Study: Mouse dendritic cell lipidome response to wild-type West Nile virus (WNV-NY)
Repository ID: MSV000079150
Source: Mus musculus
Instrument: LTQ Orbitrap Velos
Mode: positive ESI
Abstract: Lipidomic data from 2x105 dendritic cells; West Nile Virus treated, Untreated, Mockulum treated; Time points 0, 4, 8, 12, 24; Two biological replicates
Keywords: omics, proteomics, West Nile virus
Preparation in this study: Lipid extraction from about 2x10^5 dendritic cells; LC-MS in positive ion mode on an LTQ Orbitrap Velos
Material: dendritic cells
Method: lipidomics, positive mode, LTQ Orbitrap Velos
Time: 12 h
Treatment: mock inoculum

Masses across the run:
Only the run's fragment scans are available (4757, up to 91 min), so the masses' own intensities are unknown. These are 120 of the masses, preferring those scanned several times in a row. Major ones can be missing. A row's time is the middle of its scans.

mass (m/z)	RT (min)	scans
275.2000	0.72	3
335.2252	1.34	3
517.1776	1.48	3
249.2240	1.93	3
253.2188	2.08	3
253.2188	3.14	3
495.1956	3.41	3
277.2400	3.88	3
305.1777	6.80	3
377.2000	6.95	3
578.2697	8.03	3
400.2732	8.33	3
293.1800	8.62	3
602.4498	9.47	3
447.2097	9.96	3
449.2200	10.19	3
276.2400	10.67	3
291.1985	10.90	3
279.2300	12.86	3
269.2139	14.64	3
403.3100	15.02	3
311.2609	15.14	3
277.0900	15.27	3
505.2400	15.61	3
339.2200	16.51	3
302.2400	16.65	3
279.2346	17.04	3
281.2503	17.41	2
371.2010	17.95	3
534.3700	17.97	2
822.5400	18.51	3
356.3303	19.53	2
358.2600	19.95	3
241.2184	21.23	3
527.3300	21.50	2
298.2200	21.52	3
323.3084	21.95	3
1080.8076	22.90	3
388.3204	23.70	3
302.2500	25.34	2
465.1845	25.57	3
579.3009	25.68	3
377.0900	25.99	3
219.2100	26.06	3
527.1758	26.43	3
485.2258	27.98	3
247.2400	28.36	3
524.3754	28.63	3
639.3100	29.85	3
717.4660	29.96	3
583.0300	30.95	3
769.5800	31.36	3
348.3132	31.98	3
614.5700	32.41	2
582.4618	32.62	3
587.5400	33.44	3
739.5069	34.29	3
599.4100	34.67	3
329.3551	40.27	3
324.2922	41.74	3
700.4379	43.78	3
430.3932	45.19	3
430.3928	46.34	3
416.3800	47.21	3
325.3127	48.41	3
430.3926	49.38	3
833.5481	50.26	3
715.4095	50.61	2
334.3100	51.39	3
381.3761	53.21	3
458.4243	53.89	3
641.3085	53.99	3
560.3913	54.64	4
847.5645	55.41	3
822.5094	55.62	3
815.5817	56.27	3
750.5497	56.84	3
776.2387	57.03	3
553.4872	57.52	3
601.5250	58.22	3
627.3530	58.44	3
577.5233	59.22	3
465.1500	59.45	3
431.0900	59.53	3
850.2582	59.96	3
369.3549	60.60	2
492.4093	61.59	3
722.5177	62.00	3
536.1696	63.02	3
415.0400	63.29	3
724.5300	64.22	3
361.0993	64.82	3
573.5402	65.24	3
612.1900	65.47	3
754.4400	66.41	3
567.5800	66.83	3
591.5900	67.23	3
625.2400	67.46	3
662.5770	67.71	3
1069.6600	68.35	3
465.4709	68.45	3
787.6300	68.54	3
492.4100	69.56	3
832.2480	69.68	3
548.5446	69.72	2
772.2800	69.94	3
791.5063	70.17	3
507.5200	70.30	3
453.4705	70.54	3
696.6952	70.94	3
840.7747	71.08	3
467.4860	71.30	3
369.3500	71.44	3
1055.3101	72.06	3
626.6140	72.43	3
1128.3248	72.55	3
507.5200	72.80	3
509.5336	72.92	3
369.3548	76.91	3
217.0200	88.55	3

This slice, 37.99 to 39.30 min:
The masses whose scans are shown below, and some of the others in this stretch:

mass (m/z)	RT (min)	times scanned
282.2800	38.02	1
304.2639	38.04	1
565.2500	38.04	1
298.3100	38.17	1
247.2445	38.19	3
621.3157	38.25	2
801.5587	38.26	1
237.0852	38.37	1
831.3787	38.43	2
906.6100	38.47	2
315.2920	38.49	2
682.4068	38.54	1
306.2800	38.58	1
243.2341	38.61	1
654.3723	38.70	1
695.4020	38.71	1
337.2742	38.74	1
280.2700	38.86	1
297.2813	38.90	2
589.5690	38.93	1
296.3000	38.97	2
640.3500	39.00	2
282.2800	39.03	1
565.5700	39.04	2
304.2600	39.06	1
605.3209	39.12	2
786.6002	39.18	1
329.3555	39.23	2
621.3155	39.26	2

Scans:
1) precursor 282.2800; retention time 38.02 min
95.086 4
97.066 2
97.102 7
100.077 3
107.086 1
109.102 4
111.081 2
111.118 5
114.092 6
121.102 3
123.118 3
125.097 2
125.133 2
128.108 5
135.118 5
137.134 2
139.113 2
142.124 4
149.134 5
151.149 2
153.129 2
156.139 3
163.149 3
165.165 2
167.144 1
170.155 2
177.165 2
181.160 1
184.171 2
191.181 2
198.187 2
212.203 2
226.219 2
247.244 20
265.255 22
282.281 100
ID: A weak lead: FA 18:1 amide, C18H35NO, [M+H]+. (p = 0.53).
Fragment ions: 282.281 C18H36NO+ (precursor); 265.255 C18H33O+ loss of NH3; 247.244 C18H31+ loss of H2O + NH3; 226.219 C14H28NO+ loss of C4H8; 212.203 C13H26NO+ loss of C5H10; 198.187 C12H24NO+ loss of C6H12; 184.171 C11H22NO+ loss of C7H14; 181.160 C12H21O+; 170.155 C10H20NO+; 167.144 C11H19O+; 165.165 C12H21+; 156.139 C9H18NO+; 153.129 C10H17O+; 151.149 C11H19+; 149.134 C11H17+; 142.124 C8H16NO+; 139.113 C9H15O+; 137.134 C10H17+; 135.118 C10H15+; 128.108 C7H14NO+; 125.133 C9H17+; 125.097 C8H13O+; 123.118 C9H15+; 121.102 C9H13+; 114.092 C6H12NO+; 111.118 C8H15+; 111.081 C7H11O+; 109.102 C8H13+; 107.086 C8H11+; 100.077 C5H10NO+; 97.102 C7H13+; 97.066 C6H9O+; 95.086 C7H11+

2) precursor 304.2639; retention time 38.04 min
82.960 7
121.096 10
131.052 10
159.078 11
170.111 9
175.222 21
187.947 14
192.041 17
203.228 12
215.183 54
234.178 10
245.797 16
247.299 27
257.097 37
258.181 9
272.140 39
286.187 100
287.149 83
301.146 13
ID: Ion formula C18H35NNaO+; adduct and structure open. Another ion of the same compound would help confirm this.

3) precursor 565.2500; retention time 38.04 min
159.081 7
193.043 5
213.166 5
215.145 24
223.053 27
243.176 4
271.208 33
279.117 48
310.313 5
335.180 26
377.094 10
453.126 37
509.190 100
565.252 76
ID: Best ion formula, uncertain: C29H43O7P2+. (p = 0.58).
Fragment ions: 565.252 C29H43O7P2+ (precursor); 509.190 C25H35O7P2+ loss of C4H8; 453.126 C21H27O7P2+; 377.094 C15H23O7P2+; 335.180 C19H28O3P+; 279.117 C15H20O3P+; 271.208 C19H27O+; 243.176 C17H23O+; 223.053 C11H12O3P+; 215.145 C15H19O+; 213.166 C16H21+; 159.081 C11H11O+

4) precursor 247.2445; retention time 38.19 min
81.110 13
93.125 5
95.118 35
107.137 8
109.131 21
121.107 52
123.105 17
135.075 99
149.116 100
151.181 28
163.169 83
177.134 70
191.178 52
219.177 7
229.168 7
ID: Ion formula C18H31+; adduct and structure open. This scan alone may not settle the call. Much of the strong signal is not assigned to this ion.

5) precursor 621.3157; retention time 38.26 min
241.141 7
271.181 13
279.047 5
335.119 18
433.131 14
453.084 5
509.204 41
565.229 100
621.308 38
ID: Ion formula C33H51O7P2+; adduct and structure open. This scan alone may not settle the call. Much of the strong signal is not assigned to this ion.

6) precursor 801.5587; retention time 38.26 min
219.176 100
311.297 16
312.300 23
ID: Best ion formula, uncertain: C48H73N4O6+. Another ion of the same compound would help confirm this. (p = 0.64).
Fragment ions: 311.297 C20H39O2+; 219.176 C15H23O+

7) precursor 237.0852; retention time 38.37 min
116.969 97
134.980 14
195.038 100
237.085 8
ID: Likely calcium adduct ion: CaC8H21O3S+. (p = 0.93)

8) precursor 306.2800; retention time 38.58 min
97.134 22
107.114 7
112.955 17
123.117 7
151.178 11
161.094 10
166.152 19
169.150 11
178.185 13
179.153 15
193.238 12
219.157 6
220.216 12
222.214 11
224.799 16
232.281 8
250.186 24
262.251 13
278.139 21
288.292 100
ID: Best ion formula, uncertain: C18H37NNaO+. Another ion of the same compound would help confirm this. Much of the strong signal is not assigned to this ion.

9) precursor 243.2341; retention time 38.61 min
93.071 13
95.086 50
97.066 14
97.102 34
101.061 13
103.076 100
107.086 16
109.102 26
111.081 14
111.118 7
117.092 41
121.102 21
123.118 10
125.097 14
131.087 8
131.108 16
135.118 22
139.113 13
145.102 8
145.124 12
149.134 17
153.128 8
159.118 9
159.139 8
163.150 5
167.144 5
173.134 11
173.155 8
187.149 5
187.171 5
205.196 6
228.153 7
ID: Likely formula C15H30O2 ([M+H]+, ion C15H31O2+). (p = 0.98). Class: Fatty Acyls.
Fragment ions: 187.171 C11H23O2+ loss of C4H8; 173.155 C10H21O2+ loss of C5H10; 163.150 C12H19+; 159.139 C9H19O2+ loss of C6H12; 145.124 C8H17O2+ loss of C7H14; 131.108 C7H15O2+; 125.097 C8H13O+; 123.118 C9H15+; 121.102 C9H13+; 117.092 C6H13O2+; 111.118 C8H15+; 111.081 C7H11O+; 109.102 C8H13+; 107.086 C8H11+; 103.076 C5H11O2+; 101.061 C5H9O2+; 97.102 C7H13+; 97.066 C6H9O+; 95.086 C7H11+; 93.071 C7H9+

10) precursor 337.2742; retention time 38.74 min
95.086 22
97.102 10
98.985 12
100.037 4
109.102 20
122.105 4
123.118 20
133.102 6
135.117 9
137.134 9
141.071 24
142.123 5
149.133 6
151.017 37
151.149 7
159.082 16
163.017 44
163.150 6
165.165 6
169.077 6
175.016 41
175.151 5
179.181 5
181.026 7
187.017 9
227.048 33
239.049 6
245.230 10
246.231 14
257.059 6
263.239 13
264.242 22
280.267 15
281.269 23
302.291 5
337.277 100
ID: Best ion formula, uncertain: C21H37O3+.

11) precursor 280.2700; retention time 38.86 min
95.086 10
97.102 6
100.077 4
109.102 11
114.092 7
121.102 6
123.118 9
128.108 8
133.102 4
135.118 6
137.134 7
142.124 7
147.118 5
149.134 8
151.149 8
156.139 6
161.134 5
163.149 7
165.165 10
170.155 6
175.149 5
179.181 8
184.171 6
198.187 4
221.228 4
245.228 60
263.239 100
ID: No formula scored well. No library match.

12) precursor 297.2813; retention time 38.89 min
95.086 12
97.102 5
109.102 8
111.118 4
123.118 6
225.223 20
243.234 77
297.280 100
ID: Best ion formula, uncertain: C19H37O2+. (p = 0.81).
Fragment ions: 297.280 C19H37O2+ (precursor); 243.234 C15H31O2+ loss of C4H6; 225.223 C15H29O+ loss of C4H8O; 123.118 C9H15+; 111.118 C8H15+; 109.102 C8H13+; 97.102 C7H13+; 95.086 C7H11+
Candidates for C19H36O2 [M+H]+, with the chance of each: cyclobutyl pentadecanoate, CCCCCCCCCCCCCCC(=O)OC1CCC1, p=0.14; other, p=0.86

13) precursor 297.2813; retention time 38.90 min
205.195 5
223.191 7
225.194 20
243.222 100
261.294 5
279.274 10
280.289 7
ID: Best ion formula, uncertain: C19H37O2+. This scan alone may not settle the call. Much of the strong signal is not assigned to this ion.

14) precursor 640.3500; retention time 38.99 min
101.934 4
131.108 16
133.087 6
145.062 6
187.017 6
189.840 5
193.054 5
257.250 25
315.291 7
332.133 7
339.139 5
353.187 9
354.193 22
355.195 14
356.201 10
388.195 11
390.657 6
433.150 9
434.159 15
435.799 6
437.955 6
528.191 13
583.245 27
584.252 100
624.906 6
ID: Fragments with one fitting formula: 145.062 C5H9N2O3+, 133.087 C6H13O3+, 131.108 C7H15O2+. No formula scored well. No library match.

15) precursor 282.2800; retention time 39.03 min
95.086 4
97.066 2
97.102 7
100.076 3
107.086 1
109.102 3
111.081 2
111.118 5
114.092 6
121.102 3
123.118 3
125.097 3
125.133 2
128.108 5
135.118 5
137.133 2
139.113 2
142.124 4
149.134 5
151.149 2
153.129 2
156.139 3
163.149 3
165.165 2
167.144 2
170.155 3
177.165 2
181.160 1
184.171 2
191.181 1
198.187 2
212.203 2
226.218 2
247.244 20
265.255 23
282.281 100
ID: A weak lead: FA 18:1 amide, C18H35NO, [M+H]+. (p = 0.53).
Fragment ions: 282.281 C18H36NO+ (precursor); 265.255 C18H33O+ loss of NH3; 247.244 C18H31+ loss of H2O + NH3; 226.218 C14H28NO+ loss of C4H8; 212.203 C13H26NO+ loss of C5H10; 198.187 C12H24NO+ loss of C6H12; 184.171 C11H22NO+ loss of C7H14; 181.160 C12H21O+; 170.155 C10H20NO+; 167.144 C11H19O+; 165.165 C12H21+; 156.139 C9H18NO+; 153.129 C10H17O+; 151.149 C11H19+; 149.134 C11H17+; 142.124 C8H16NO+; 139.113 C9H15O+; 137.133 C10H17+; 135.118 C10H15+; 128.108 C7H14NO+; 125.133 C9H17+; 125.097 C8H13O+; 123.118 C9H15+; 121.102 C9H13+; 114.092 C6H12NO+; 111.118 C8H15+; 111.081 C7H11O+; 109.102 C8H13+; 107.086 C8H11+; 100.076 C5H10NO+; 97.102 C7H13+; 97.066 C6H9O+; 95.086 C7H11+

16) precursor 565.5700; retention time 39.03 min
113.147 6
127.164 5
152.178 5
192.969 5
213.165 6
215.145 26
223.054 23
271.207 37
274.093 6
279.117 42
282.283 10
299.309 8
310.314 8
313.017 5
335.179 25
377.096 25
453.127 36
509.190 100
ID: Best ion formula, uncertain: C36H73N2O2+.

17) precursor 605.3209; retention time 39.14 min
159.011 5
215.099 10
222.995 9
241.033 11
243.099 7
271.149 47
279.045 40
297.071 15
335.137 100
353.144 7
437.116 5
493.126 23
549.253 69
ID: Ion formula C33H51O6P2+; adduct and structure open. This scan alone may not settle the call.

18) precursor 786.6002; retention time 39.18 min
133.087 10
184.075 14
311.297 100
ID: Tentatively CCCCCCCCCCCCCCCCCC(=O)OCCOCCOCCOCCOCCOCCOCCOCCOCCOCCOCCO or a related isomer (C40H80O13, [M+NH4]+). (p = 0.55).
Fragment ions: 311.297 C20H39O2+; 133.087 C6H13O3+

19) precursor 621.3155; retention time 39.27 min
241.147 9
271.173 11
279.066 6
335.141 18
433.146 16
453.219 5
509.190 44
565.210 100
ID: Ion formula C33H51O7P2+; adduct and structure open. This scan alone may not settle the call.

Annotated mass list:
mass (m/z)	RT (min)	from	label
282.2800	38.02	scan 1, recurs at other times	tentatively FA 18:1 amide, C18H35NO [M+H]+, usually a lab contaminant (perhaps background, or a peak's tail)
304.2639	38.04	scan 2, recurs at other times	probably C18H35NNaO+ (perhaps background, or a peak's tail)
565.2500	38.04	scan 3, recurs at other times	tentatively C29H43O7P2+ (perhaps background, or a peak's tail)
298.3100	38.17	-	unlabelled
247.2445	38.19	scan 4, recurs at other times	probably C18H31+ (the spectrum may be mixed) (perhaps background, or a peak's tail)
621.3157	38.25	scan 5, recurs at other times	probably C33H51O7P2+ (the spectrum may be mixed) (perhaps background, or a peak's tail)
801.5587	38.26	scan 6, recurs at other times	tentatively C48H73N4O6+ (perhaps background, or a peak's tail)
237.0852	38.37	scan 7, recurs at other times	probably a calcium adduct ion (perhaps background, or a peak's tail)
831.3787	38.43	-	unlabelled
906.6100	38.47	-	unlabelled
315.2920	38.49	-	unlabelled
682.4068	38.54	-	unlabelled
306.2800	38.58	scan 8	tentatively C18H37NNaO+ (the spectrum may be mixed)
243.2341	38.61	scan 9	probably C15H30O2 [M+H]+
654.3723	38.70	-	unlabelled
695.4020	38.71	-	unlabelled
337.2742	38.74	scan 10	tentatively C21H37O3+
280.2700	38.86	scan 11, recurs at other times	unlabelled (perhaps background, or a peak's tail)
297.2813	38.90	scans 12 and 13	tentatively C19H37O2+
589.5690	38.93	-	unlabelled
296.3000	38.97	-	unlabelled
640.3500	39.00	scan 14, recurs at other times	unlabelled (perhaps background, or a peak's tail)
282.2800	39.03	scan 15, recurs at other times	tentatively FA 18:1 amide, C18H35NO [M+H]+, usually a lab contaminant (perhaps background, or a peak's tail)
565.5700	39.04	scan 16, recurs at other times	tentatively C36H73N2O2+ (perhaps background, or a peak's tail)
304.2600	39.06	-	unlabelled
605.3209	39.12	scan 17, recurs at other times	probably C33H51O6P2+ (perhaps background, or a peak's tail)
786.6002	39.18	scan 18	tentatively CCCCCCCCCCCCCCCCCC(=O)OCCOCCOCCOCCOCCOCCOCCOCCOCCOCCOCCO or an isomer, C40H80O13 [M+NH4]+, usually a lab contaminant
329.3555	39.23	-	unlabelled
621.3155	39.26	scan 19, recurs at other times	probably C33H51O7P2+ (perhaps background, or a peak's tail)